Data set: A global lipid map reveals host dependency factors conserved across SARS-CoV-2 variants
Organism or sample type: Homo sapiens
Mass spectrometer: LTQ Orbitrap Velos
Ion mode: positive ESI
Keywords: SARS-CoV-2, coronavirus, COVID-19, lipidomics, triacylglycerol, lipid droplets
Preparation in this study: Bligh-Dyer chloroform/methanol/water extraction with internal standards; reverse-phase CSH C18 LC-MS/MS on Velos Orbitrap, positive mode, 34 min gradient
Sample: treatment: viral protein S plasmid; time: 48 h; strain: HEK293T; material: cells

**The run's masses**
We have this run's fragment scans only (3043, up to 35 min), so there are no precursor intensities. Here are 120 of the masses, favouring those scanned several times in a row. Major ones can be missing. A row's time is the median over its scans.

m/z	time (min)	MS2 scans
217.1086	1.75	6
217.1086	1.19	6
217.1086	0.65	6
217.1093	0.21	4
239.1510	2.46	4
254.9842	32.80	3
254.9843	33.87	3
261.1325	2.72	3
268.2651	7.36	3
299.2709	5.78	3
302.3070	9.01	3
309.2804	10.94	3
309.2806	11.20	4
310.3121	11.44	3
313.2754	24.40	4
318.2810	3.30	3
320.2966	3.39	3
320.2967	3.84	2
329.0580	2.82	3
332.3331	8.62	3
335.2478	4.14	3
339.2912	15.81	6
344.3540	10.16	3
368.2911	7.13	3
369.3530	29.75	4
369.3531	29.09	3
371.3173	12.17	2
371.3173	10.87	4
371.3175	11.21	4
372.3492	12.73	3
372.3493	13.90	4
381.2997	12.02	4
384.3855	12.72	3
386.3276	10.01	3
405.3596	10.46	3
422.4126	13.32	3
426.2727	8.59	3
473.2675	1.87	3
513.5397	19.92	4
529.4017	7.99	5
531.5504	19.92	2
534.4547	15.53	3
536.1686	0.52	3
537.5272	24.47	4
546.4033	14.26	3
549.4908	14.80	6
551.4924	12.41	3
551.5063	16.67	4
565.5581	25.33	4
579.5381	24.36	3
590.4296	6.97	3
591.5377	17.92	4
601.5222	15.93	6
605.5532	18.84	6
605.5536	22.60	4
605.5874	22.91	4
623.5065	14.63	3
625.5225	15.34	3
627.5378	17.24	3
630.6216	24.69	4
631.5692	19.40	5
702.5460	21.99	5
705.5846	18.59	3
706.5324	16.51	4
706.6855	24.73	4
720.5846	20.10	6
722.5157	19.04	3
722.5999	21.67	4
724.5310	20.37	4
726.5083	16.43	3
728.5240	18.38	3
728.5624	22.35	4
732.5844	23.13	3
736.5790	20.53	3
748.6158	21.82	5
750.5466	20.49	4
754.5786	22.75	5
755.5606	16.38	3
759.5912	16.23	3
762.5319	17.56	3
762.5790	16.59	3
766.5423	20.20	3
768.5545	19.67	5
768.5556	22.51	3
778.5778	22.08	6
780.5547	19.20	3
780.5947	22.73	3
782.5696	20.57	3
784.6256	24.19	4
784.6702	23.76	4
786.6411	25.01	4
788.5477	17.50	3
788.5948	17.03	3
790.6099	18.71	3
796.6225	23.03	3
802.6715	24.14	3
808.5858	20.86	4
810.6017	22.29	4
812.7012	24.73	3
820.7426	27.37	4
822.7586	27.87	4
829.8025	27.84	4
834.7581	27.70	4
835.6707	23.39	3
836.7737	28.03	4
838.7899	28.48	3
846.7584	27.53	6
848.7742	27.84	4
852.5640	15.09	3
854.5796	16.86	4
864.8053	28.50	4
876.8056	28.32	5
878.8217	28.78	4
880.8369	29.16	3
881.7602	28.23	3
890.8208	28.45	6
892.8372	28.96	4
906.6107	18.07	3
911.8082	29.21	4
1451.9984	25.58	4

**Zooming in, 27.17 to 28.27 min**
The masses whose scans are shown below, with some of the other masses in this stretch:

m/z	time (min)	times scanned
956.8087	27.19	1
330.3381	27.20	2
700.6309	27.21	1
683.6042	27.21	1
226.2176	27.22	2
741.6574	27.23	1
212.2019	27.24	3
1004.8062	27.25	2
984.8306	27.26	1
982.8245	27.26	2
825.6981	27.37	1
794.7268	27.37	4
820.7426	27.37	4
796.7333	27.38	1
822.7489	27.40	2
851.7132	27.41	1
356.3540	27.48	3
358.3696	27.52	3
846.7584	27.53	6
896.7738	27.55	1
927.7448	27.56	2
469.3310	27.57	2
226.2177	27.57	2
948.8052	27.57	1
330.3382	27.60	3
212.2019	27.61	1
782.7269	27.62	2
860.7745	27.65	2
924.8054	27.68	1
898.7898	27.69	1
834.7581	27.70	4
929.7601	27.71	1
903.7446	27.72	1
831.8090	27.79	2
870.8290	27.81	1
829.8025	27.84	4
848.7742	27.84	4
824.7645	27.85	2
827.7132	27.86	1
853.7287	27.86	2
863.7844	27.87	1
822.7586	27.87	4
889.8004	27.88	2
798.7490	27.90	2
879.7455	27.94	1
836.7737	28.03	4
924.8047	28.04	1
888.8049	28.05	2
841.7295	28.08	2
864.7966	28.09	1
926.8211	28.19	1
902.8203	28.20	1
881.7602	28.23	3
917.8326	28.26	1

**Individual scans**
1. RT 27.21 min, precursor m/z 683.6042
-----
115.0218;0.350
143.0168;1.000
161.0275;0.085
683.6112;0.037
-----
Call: Ion formula probably C42H83O4S+.
Peak formulas, by exact mass: 115.0218 C5H7OS+; 143.0168 C6H7O2S+; 161.0275 C6H9O3S+; 683.6112 C42H83O4S+ precursor

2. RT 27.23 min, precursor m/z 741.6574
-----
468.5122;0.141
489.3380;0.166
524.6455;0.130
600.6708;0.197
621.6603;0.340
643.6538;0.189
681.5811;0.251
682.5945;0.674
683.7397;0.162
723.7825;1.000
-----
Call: Ion formula probably C44H89N2O4S+. Another ion of the same compound would help confirm this.

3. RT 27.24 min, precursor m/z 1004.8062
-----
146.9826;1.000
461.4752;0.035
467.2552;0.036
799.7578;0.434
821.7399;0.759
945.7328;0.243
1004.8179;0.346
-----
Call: Ion C58H112NNaO8P+, likely [M+Na]+ of C58H112NO8P; structure open. Likely class: Glycerophospholipids.
Peak formulas, by exact mass: 146.9826 C2H5NaO4P+; 945.7328 C55H103NaO8P+; 1004.8179 C58H112NNaO8P+ precursor

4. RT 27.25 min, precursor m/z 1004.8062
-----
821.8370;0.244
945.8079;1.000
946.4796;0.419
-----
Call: Ion C58H112NNaO8P+, likely [M+Na]+ of C58H112NO8P; structure open. Likely class: Glycerophospholipids. This scan alone may not settle the call.
Peak formulas, by exact mass: 821.8370 C54H109O4+; 945.8079 C57H111NaO6P+

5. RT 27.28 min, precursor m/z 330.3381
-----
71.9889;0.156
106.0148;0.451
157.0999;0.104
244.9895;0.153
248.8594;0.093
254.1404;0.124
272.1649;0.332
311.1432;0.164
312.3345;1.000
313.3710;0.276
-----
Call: Ion formula probably C20H44NO2+. Some main peaks are unassigned, so the spectrum may be mixed.

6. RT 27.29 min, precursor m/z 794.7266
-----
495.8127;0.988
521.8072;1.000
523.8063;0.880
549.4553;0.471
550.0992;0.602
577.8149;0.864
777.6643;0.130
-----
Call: Ion formula probably C49H96NO6+. Some main peaks are unassigned, so the spectrum may be mixed.

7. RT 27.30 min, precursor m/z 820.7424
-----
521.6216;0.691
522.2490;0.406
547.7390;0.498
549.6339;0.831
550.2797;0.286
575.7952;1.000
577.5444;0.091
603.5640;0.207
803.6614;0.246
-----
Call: Ion formula probably C51H98NO6+. Some main peaks are unassigned, so the spectrum may be mixed.

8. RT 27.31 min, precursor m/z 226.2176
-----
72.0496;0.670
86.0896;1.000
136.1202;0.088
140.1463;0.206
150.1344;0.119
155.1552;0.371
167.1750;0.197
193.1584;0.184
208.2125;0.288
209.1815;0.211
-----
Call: Ion formula probably C14H28NO+. This scan alone may not settle the call. Some main peaks are unassigned, so the spectrum may be mixed.

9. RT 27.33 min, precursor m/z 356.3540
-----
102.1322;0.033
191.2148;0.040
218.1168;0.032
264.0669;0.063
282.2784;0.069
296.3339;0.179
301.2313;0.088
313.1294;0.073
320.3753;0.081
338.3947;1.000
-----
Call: Ion C22H46NO2+, likely [M+H]+ of C22H45NO2; structure open. Some main peaks are unassigned, so the spectrum may be mixed.

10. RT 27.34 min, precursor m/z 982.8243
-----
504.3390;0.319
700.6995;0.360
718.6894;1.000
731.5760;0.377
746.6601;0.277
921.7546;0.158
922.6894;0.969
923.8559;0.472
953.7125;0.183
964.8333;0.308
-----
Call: Appears at about the same time as scan 3, and the two masses fit one molecule, C58H112NO8P, as [M+Na]+ there and [M+H]+ here. The ion is then C58H113NO8P+.

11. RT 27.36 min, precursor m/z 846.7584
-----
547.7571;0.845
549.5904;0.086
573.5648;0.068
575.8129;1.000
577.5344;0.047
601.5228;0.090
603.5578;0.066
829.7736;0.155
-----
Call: Ion formula probably C53H100NO6+. Some main peaks are unassigned, so the spectrum may be mixed.

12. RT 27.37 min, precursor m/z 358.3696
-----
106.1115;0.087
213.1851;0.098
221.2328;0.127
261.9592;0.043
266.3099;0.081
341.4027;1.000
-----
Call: Ion formula probably C22H48NO2+. Some main peaks are unassigned, so the spectrum may be mixed.

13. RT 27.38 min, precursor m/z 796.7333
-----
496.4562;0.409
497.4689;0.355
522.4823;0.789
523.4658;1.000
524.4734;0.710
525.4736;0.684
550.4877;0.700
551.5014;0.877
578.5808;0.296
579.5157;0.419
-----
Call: Ion formula probably C49H96NO6+. What was isolated is the M+2 isotope of that ion.

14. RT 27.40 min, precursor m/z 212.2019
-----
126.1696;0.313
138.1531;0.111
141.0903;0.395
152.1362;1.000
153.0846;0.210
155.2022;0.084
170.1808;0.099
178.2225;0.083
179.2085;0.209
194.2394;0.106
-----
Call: Ion formula probably C13H26NO+. Some main peaks are unassigned, so the spectrum may be mixed.

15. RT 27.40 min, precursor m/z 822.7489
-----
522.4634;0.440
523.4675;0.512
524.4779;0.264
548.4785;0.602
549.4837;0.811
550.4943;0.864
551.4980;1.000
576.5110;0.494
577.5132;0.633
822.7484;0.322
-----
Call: Ion formula probably C51H98NO6+. What was isolated is the M+2 isotope of that ion.

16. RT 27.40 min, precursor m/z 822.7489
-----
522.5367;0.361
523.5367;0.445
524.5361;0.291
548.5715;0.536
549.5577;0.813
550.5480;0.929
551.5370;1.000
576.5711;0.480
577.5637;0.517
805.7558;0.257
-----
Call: Ion formula probably C51H98NO6+. What was isolated is the M+2 isotope of that ion.

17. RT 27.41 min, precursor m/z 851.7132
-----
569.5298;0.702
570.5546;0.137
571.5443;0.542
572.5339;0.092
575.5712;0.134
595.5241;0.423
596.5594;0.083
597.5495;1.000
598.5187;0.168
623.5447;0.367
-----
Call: Ion C53H96NaO6+, likely [M+Na]+ of C53H96O6; structure open. Likely class: Glycerolipids. This scan alone may not settle the call.
Peak formulas, by exact mass: 569.5298 C37H70NaO2+; 571.5443 C37H72NaO2+; 597.5495 C37H73O5+; 623.5447 C42H71O3+

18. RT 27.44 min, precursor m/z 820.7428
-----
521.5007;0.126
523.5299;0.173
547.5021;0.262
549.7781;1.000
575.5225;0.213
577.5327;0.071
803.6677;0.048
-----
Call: Composition C51H98NO6+; not identified further. This scan alone may not settle the call. Some main peaks are unassigned, so the spectrum may be mixed.

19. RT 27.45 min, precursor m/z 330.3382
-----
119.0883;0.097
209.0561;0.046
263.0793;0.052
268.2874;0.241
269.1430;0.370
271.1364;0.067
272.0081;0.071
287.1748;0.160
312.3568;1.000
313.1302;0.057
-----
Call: Ion formula probably C20H44NO2+. Some main peaks are unassigned, so the spectrum may be mixed.

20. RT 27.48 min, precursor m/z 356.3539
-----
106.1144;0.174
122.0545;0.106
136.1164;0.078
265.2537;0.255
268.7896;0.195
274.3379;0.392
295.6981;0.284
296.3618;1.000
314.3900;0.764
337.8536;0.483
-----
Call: Composition C22H46NO2+; not identified further. Some main peaks are unassigned, so the spectrum may be mixed.

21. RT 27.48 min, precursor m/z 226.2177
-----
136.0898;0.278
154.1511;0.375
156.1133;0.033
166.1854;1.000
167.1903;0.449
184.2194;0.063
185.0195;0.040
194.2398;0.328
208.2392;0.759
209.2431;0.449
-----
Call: Ion formula probably C14H28NO+. This scan alone may not settle the call. Some main peaks are unassigned, so the spectrum may be mixed.

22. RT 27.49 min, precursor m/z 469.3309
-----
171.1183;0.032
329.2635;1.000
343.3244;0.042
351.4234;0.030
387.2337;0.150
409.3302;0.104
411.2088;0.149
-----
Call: Ion formula probably C28H46NaO4+. This scan alone may not settle the call.

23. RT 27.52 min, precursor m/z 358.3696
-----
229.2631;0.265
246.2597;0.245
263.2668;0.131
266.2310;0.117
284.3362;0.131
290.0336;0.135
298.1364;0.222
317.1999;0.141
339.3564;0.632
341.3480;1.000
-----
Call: Ion formula probably C22H48NO2+.

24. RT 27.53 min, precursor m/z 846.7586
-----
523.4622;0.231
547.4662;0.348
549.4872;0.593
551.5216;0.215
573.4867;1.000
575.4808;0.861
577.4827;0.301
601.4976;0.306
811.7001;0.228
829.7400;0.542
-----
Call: Composition C53H100NO6+; not identified further.

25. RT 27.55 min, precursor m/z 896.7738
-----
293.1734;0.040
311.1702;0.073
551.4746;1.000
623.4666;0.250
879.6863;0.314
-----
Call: Ion formula probably C57H102NO6+.
Peak formulas, by exact mass: 551.4746 C37H61NO2+•

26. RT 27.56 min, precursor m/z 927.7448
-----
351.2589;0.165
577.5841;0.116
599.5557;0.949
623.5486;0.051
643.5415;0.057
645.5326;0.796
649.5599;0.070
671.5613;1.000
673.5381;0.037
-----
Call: Ion formula probably C59H100NaO6+.
Peak formulas, by exact mass: 649.5599 C44H73O3+; 671.5613 C41H76NaO5+

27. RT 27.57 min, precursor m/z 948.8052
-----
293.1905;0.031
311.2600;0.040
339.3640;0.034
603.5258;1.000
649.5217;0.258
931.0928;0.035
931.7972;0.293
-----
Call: Composition C61H106NO6+; not identified further. Likely class: Glycerolipids.
Peak formulas, by exact mass: 603.5258 C38H69NO4+•; 649.5217 C43H69O4+

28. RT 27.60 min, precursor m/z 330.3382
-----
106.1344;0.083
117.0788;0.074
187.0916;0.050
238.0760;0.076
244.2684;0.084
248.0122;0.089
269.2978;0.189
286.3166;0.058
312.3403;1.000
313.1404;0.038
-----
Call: Ion formula probably C20H44NO2+. Some main peaks are unassigned, so the spectrum may be mixed.

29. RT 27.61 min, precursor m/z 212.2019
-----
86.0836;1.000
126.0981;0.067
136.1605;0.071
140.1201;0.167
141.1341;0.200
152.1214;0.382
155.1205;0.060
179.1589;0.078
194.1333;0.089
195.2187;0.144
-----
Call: Ion formula probably C13H26NO+. Some main peaks are unassigned, so the spectrum may be mixed.

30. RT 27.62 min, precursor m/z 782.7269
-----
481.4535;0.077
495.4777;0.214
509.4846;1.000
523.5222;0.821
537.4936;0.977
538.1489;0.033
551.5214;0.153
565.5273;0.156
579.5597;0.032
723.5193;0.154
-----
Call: Composition C48H96NO6+; not identified further.

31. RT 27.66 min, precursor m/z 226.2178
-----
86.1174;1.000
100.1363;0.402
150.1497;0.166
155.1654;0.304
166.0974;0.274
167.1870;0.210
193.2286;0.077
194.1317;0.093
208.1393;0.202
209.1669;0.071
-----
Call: Ion formula probably C14H28NO+. This scan alone may not settle the call. Some main peaks are unassigned, so the spectrum may be mixed.

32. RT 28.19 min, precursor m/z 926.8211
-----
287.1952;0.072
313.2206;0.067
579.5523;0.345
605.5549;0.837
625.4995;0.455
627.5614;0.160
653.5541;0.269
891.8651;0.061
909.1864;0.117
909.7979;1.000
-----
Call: Ion C59H108NO6+, likely [M+NH4]+ of C59H104O6; structure open. Likely class: Glycerolipids.
Peak formulas, by exact mass: 579.5523 C41H71O+; 605.5549 C39H73O4+; 653.5541 C43H73O4+; 909.7979 C59H105O6+

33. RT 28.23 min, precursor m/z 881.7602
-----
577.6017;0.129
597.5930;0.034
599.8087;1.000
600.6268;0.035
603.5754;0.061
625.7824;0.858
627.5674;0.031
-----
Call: Composition C55H102NaO6+; not identified further. This scan alone may not settle the call. Some main peaks are unassigned, so the spectrum may be mixed.

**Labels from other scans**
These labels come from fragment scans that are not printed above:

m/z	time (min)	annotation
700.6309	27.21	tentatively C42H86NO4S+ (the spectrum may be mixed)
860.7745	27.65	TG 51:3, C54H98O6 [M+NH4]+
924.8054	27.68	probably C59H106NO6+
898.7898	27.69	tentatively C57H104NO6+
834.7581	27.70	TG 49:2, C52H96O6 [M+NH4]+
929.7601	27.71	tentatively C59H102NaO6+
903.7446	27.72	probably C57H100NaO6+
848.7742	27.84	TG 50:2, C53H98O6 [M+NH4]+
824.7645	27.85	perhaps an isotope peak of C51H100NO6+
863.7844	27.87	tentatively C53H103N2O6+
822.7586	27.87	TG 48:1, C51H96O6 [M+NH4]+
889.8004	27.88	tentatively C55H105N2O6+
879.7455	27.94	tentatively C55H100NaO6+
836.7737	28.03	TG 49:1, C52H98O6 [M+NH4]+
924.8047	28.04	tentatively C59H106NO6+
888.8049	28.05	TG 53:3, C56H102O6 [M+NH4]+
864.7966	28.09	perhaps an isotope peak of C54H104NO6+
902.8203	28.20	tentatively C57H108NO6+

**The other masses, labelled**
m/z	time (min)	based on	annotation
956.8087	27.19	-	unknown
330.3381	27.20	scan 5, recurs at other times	tentatively C20H44NO2+ (the spectrum may be mixed) (perhaps background, or a peak's tail)
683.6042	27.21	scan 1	tentatively C42H83O4S+
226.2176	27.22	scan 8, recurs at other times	tentatively C14H28NO+ (the spectrum may be mixed) (perhaps background, or a peak's tail)
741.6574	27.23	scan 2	tentatively C44H89N2O4S+
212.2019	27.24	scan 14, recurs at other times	tentatively C13H26NO+ (the spectrum may be mixed) (perhaps background, or a peak's tail)
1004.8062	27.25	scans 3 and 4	probably C58H112NO8P [M+Na]+
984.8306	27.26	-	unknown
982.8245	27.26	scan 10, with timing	probably [M+H]+ of the molecule that gives 1004.8062 (C58H112NO8P)
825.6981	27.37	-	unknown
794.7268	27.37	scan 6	tentatively C49H96NO6+ (the spectrum may be mixed)
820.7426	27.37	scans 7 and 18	tentatively C51H98NO6+ (the spectrum may be mixed)
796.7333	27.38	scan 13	perhaps an isotope peak of C49H96NO6+
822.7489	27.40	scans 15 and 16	perhaps an isotope peak of C51H98NO6+
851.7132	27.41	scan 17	probably C53H96O6 [M+Na]+
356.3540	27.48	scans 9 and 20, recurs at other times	probably C22H45NO2 [M+H]+ (the spectrum may be mixed) (perhaps background, or a peak's tail)
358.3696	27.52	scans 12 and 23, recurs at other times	tentatively C22H48NO2+ (the spectrum may be mixed) (perhaps background, or a peak's tail)
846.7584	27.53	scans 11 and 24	tentatively C53H100NO6+ (the spectrum may be mixed)
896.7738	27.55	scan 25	tentatively C57H102NO6+
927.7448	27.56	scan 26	tentatively C59H100NaO6+
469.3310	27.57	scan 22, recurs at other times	tentatively C28H46NaO4+ (perhaps background, or a peak's tail)
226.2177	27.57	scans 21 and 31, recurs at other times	tentatively C14H28NO+ (the spectrum may be mixed) (perhaps background, or a peak's tail)
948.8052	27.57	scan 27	C61H106NO6+
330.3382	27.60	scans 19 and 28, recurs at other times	tentatively C20H44NO2+ (the spectrum may be mixed) (perhaps background, or a peak's tail)
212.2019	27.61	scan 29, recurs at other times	tentatively C13H26NO+ (the spectrum may be mixed) (perhaps background, or a peak's tail)
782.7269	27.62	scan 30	probably C48H96NO6+
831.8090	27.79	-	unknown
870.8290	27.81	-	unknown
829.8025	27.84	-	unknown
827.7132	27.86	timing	probably [M+Na]+ of the molecule that gives 822.7586 (TG 48:1)
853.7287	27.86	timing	probably [M+Na]+ of the molecule that gives 848.7742 (TG 50:2)
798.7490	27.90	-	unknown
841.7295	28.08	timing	probably [M+Na]+ of the molecule that gives 836.7737 (TG 49:1)
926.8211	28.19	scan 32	probably C59H104O6 [M+NH4]+
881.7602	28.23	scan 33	probably C55H102NaO6+ (the spectrum may be mixed)
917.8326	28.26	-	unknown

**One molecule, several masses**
- At 27.25 min, 2 masses probably come from one molecule, C58H112NO8P: 1004.8062 [M+Na]+ and 982.8245 [M+H]+.
- At 27.84 min, 2 masses probably come from one molecule, TG 50:2 (C53H98O6): 848.7742 [M+NH4]+ and 853.7287 [M+Na]+.
- At 27.87 min, 2 masses probably come from one molecule, TG 48:1 (C51H96O6): 822.7586 [M+NH4]+ and 827.7132 [M+Na]+.
- At 28.03 min, 2 masses probably come from one molecule, TG 49:1 (C52H98O6): 836.7737 [M+NH4]+ and 841.7295 [M+Na]+.